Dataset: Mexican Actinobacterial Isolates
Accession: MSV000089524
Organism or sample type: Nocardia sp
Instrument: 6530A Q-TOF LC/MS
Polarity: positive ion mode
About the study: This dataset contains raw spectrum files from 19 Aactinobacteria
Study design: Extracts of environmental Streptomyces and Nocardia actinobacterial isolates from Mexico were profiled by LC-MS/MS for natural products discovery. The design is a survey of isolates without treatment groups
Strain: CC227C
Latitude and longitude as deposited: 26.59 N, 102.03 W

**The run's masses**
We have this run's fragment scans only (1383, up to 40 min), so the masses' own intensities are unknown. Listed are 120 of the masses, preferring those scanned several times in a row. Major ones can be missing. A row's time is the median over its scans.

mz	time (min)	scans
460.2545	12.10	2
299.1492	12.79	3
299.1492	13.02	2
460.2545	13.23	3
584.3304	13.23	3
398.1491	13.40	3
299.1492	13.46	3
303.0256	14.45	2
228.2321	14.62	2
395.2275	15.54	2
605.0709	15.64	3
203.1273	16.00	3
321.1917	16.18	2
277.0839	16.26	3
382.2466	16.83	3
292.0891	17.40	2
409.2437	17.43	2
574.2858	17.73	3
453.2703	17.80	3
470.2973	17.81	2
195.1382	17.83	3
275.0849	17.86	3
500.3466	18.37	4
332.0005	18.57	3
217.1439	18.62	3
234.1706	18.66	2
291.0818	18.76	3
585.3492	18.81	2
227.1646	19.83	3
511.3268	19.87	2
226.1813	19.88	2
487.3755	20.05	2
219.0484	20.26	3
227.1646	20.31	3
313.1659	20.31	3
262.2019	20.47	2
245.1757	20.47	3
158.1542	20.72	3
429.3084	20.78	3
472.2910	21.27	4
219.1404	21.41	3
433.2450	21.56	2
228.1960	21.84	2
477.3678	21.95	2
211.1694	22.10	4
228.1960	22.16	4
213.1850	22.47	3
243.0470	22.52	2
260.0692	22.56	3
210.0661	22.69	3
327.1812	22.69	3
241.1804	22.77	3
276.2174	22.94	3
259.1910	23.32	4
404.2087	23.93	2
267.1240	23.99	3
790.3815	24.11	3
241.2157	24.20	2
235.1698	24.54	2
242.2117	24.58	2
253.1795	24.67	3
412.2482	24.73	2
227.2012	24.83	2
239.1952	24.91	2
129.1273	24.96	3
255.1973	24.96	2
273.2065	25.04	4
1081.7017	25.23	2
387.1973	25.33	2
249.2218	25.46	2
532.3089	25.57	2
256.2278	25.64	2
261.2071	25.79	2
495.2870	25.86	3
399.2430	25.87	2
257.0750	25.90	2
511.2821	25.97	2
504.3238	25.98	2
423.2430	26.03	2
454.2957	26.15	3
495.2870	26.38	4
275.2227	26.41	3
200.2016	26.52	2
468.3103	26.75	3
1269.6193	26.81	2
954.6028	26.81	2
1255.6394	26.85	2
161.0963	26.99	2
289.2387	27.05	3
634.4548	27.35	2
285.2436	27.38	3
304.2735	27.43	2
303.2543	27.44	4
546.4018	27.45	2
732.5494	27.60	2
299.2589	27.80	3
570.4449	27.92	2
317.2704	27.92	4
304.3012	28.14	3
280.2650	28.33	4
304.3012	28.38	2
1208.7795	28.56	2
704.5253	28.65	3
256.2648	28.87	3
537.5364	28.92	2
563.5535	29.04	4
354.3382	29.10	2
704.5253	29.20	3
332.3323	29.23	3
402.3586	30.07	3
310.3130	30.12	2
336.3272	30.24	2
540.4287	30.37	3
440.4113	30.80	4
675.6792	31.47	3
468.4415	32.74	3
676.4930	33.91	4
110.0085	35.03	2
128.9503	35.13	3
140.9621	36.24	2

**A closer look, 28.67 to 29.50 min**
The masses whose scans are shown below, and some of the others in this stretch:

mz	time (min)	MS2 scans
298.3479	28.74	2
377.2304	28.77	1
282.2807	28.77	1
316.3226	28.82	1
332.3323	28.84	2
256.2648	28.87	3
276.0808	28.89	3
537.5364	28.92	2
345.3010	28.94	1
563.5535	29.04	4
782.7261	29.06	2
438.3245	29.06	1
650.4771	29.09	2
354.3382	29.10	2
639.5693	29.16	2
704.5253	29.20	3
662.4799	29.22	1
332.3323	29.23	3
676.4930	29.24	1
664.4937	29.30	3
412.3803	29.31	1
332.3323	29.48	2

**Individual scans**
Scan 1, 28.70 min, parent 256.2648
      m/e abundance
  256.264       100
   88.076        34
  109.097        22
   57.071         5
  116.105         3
Likely formula C16H33NO ([M+H]+, ion C16H34NO+). Estimated probability 0.94.
Ranked candidates for C16H33NO [M+H]+: Palmitamide, CCCCCCCCCCCCCCCC(N)=O (37%) | 4-Dodecylmorpholine, CCCCCCCCCCCCN1CCOCC1 (9%) | none of these (54%)
Peaks: 57.071 C4H9+ | 88.076 C4H10NO+ | 116.105 C6H14NO+ | 256.264 C16H34NO+ (precursor)

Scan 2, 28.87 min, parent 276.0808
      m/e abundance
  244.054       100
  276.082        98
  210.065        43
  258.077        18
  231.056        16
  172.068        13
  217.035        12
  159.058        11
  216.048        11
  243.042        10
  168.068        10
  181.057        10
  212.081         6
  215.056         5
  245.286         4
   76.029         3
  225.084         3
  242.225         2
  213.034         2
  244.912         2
[M+H]+ of C13H13N3O2S, probably Collismycin A, COc1cc(-c2ccccn2)nc(C=NO)c1SC. Estimated probability 0.81.
Ranked candidates for C13H13N3O2S [M+H]+: Collismycin A, COc1cc(-c2ccccn2)nc(C=NO)c1SC (81%) | none of these (19%)
Peaks: 210.065 C12H8N3O+ | 212.081 C12H10N3O+ loss of CH4OS | 216.048 C12H10NOS+ loss of CH4N2O | 231.056 C12H11N2OS+ loss of CH3NO | 244.054 C12H10N3OS+ loss of CH4O | 276.082 C13H14N3O2S+ (precursor)

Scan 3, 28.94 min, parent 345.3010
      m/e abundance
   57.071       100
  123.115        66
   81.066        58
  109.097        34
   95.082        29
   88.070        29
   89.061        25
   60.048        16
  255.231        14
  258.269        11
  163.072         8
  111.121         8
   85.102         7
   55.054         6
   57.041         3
A weak lead: MG 17:0, C20H40O4, [M+H]+. Estimated probability 0.53.
Peaks: 55.054 C4H7+ | 57.071 C4H9+ | 85.102 C6H13+ | 123.115 C9H15+ | 255.231 C16H31O2+ loss of C4H10O2

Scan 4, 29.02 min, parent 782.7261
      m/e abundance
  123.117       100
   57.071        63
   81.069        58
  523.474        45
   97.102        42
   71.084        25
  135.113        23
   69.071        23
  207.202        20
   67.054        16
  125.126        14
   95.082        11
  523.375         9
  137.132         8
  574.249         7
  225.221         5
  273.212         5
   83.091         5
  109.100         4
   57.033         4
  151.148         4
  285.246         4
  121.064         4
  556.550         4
triacylglycerol; TG 45:0; C48H92O6; [M+NH4]+.
Peaks: 57.033 C3H5O+ | 57.071 C4H9+ | 67.054 C5H7+ | 69.071 C5H9+ | 71.084 C5H11+ | 81.069 C6H9+ | 97.102 C7H13+ | 109.100 C8H13+ | 123.117 C9H15+ | 137.132 C10H17+ | 151.148 C11H19+ | 225.221 C15H29O+ | 523.474 C33H63O4+

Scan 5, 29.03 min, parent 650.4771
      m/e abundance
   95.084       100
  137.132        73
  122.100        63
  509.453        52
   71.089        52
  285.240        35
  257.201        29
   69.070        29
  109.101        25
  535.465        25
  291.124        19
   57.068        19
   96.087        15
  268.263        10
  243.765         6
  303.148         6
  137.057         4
phosphatidylethanolamine; PE 29:0; C34H68NO8P; [M+H]+.
Peaks: 69.070 C5H9+ | 95.084 C7H11+ | 109.101 C8H13+ | 137.132 C10H17+ | 268.263 C17H34NO+ | 285.240 C17H33O3+ | 291.124 C16H19O5+ | 509.453 C32H61O4+

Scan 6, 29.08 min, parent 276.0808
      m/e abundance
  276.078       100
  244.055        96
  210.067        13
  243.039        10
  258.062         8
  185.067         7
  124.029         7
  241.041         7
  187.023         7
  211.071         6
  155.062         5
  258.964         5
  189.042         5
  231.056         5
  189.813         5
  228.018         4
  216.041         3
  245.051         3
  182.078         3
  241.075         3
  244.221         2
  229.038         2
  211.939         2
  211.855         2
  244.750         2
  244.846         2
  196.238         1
Tentatively Collismycin A, COc1cc(-c2ccccn2)nc(C=NO)c1SC (C13H13N3O2S, [M+H]+). Estimated probability 0.66. Likely class: Pyridines and derivatives.
Ranked candidates for C13H13N3O2S [M+H]+: Collismycin A, COc1cc(-c2ccccn2)nc(C=NO)c1SC (66%) | none of these (34%)
Peaks: 155.062 C7H11N2S+ | 231.056 C12H11N2OS+ loss of CH3NO | 241.041 C13H9N2OS+ loss of H2O + NH3 | 244.055 C12H10N3OS+ loss of CH4O | 276.078 C13H14N3O2S+ (precursor)

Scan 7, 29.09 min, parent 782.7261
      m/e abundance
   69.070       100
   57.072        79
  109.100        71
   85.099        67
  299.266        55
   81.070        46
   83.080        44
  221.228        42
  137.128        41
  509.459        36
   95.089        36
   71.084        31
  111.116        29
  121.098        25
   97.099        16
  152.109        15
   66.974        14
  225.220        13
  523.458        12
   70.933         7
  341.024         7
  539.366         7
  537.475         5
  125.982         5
Best ion formula, uncertain: C48H96NO6+.

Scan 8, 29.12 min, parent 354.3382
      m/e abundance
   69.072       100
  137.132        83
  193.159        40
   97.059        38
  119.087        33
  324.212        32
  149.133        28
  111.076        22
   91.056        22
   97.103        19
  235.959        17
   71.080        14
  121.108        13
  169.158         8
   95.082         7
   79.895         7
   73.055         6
Ion formula C22H44NO2+; adduct and structure open. A better scan would help confirm this. Much of the strong signal is not assigned to this ion.

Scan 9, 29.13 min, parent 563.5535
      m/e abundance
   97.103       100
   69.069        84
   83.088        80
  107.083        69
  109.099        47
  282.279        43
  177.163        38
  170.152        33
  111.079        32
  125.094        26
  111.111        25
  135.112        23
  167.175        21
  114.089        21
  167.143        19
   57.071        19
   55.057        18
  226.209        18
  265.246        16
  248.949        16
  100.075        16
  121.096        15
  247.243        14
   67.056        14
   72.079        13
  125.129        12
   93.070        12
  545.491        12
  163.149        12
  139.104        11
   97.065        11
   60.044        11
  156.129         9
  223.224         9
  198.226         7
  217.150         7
Ion formula C36H71N2O2+; adduct and structure open. A better scan would help confirm this. Estimated probability 0.91.
Peaks: 57.071 C4H9+ | 60.044 C2H6NO+ | 67.056 C5H7+ | 69.069 C5H9+ | 72.079 C4H10N+ | 93.070 C7H9+ | 97.065 C6H9O+ | 97.103 C7H13+ | 100.075 C5H10NO+ | 107.083 C3H11N2O2+ | 111.079 C7H11O+ | 121.096 C4H13N2O2+ | 125.094 C8H13O+ | 135.112 C5H15N2O2+ | 163.149 C12H19+ | 167.143 C11H19O+ | 177.163 C13H21+ | 247.243 C18H31+ | 282.279 C18H36NO+

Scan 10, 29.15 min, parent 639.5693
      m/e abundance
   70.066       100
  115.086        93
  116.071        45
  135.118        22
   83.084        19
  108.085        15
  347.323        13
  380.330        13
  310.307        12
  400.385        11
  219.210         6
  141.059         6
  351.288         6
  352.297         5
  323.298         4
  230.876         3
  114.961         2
[M+H]+ of C38H74N2O5; a weak lead is 5-amino-2-(7-henicosanoyloxydodecanoylamino)pentanoic acid, CCCCCCCCCCCCCCCCCCCCC(=O)OC(CCCCC)CCCCCC(=O)NC(CCCN)C(=O)O or something close to it. Estimated probability 0.52. Likely class: Carboxylic acids and derivatives.
Peaks: 70.066 C4H8N+ | 83.084 C6H11+ | 115.086 C5H11N2O+ | 116.071 C5H10NO2+ | 135.118 C10H15+ | 219.210 C16H27+ | 310.307 C20H40NO+ | 347.323 C19H43N2O3+

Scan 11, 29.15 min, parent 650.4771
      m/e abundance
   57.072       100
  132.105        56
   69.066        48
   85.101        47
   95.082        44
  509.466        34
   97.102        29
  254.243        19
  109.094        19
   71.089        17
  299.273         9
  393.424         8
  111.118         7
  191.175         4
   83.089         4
Best ion formula, uncertain: C34H69NO8P+. Estimated probability 0.64. Likely class: Glycerophospholipids.
Peaks: 57.072 C4H9+ | 85.101 C6H13+ | 97.102 C7H13+ | 111.118 C8H15+ | 299.273 C22H35+

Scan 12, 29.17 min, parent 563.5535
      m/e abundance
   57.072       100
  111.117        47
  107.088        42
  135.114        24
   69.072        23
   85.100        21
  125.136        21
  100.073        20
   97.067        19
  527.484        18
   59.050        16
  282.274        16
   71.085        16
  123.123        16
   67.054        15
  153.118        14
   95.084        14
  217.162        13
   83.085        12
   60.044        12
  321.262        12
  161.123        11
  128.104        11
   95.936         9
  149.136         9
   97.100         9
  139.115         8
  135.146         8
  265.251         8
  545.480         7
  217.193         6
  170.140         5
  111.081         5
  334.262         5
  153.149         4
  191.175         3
Ion formula C36H71N2O2+; adduct and structure open. A better scan would help confirm this. Much of the strong signal is not assigned to this ion.

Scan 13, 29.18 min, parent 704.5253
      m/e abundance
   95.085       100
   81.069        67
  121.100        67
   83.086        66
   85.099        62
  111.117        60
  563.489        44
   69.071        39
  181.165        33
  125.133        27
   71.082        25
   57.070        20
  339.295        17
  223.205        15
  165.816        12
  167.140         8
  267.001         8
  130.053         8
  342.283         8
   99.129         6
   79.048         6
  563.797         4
Best ion formula, uncertain: C38H75NO8P+. Estimated probability 0.53.
Peaks: 57.070 C4H9+ | 69.071 C5H9+ | 81.069 C6H9+ | 83.086 C6H11+ | 85.099 C6H13+ | 95.085 C7H11+ | 111.117 C8H15+ | 121.100 C9H13+ | 125.133 C9H17+ | 223.205 C15H27O+

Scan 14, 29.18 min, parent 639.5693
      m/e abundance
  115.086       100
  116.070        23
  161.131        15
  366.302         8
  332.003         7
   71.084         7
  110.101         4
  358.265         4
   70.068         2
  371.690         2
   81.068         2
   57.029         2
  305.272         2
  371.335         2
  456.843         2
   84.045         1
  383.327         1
[M+H]+ of C38H74N2O5: NAOrn 16:0/17:0, CCCCCCCCCCCCCCCC(=O)OC(CCCCCCCC)CCCCCCCC(=O)NC(CCCN)C(=O)O, or an isomer much like it. Estimated probability 0.90.
Peaks: 71.084 C5H11+ | 115.086 C5H11N2O+ | 116.070 C5H10NO2+ | 161.131 C12H17+ | 366.302 C22H40NO3+

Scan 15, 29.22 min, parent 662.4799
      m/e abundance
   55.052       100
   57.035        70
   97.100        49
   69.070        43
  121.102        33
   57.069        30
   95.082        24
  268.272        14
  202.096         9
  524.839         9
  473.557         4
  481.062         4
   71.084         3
By mass alone: 121.102 C9H13+, 97.100 C7H13+, 69.070 C5H9+, 57.069 C4H9+, 57.035 C3H5O+.

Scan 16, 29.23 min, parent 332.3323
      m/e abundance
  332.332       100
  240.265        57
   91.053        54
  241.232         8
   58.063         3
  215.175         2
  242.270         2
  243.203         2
Ion formula C23H42N+; adduct and structure open. A better scan would help confirm this.

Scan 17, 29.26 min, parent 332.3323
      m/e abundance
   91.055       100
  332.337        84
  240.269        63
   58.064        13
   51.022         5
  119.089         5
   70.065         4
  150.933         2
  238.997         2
Formula candidates: C23H42N+ 0.85. Assuming C23H42N+: assigned ions: 240.269 C16H34N+, 91.055 C7H7+, 58.064 C3H8N+, 51.022 C4H3+.

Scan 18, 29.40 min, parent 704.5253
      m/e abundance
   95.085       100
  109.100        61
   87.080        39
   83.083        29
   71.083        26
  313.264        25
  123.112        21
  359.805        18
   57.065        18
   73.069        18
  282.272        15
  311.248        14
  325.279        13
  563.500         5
Probably PE 33:1, C38H74NO8P, as [M+H]+. Estimated probability 0.79.
Peaks: 87.080 C5H11O+ | 95.085 C7H11+ | 109.100 C8H13+ | 563.500 C36H67O4+

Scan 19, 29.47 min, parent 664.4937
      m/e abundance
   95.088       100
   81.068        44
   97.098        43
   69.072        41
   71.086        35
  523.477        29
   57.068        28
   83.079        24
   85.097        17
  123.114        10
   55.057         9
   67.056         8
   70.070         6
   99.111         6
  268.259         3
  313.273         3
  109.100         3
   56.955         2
Ion formula C35H71NO8P+; adduct and structure open. A better scan would help confirm this. Much of the strong signal is not assigned to this ion.

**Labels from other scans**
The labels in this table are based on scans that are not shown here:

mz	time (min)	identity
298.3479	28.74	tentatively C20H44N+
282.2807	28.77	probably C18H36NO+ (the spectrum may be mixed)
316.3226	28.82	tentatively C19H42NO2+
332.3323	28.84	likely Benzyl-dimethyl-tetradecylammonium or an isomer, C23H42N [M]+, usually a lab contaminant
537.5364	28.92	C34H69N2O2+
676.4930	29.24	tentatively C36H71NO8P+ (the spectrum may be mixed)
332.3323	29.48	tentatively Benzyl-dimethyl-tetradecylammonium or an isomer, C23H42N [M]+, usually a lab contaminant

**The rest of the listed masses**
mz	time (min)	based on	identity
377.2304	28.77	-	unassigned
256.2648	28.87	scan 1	probably C16H33NO [M+H]+
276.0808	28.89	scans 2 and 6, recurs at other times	likely Collismycin A, C13H13N3O2S [M+H]+ (perhaps background, or a peak's tail)
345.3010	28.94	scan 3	tentatively MG 17:0, C20H40O4 [M+H]+
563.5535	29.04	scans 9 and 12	probably C36H71N2O2+
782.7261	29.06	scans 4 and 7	TG 45:0, C48H92O6 [M+NH4]+
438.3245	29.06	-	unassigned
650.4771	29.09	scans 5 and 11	PE 29:0, C34H68NO8P [M+H]+
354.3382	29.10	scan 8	probably C22H44NO2+ (the spectrum may be mixed)
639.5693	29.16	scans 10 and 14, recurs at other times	NAOrn 16:0/17:0 or an isomer, C38H74N2O5 [M+H]+ (perhaps background, or a peak's tail)
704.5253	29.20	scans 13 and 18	likely PE 33:1, C38H74NO8P [M+H]+
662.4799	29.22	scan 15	unassigned
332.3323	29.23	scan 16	probably C23H42N+
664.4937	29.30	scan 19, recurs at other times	probably C35H71NO8P+ (the spectrum may be mixed) (perhaps background, or a peak's tail)
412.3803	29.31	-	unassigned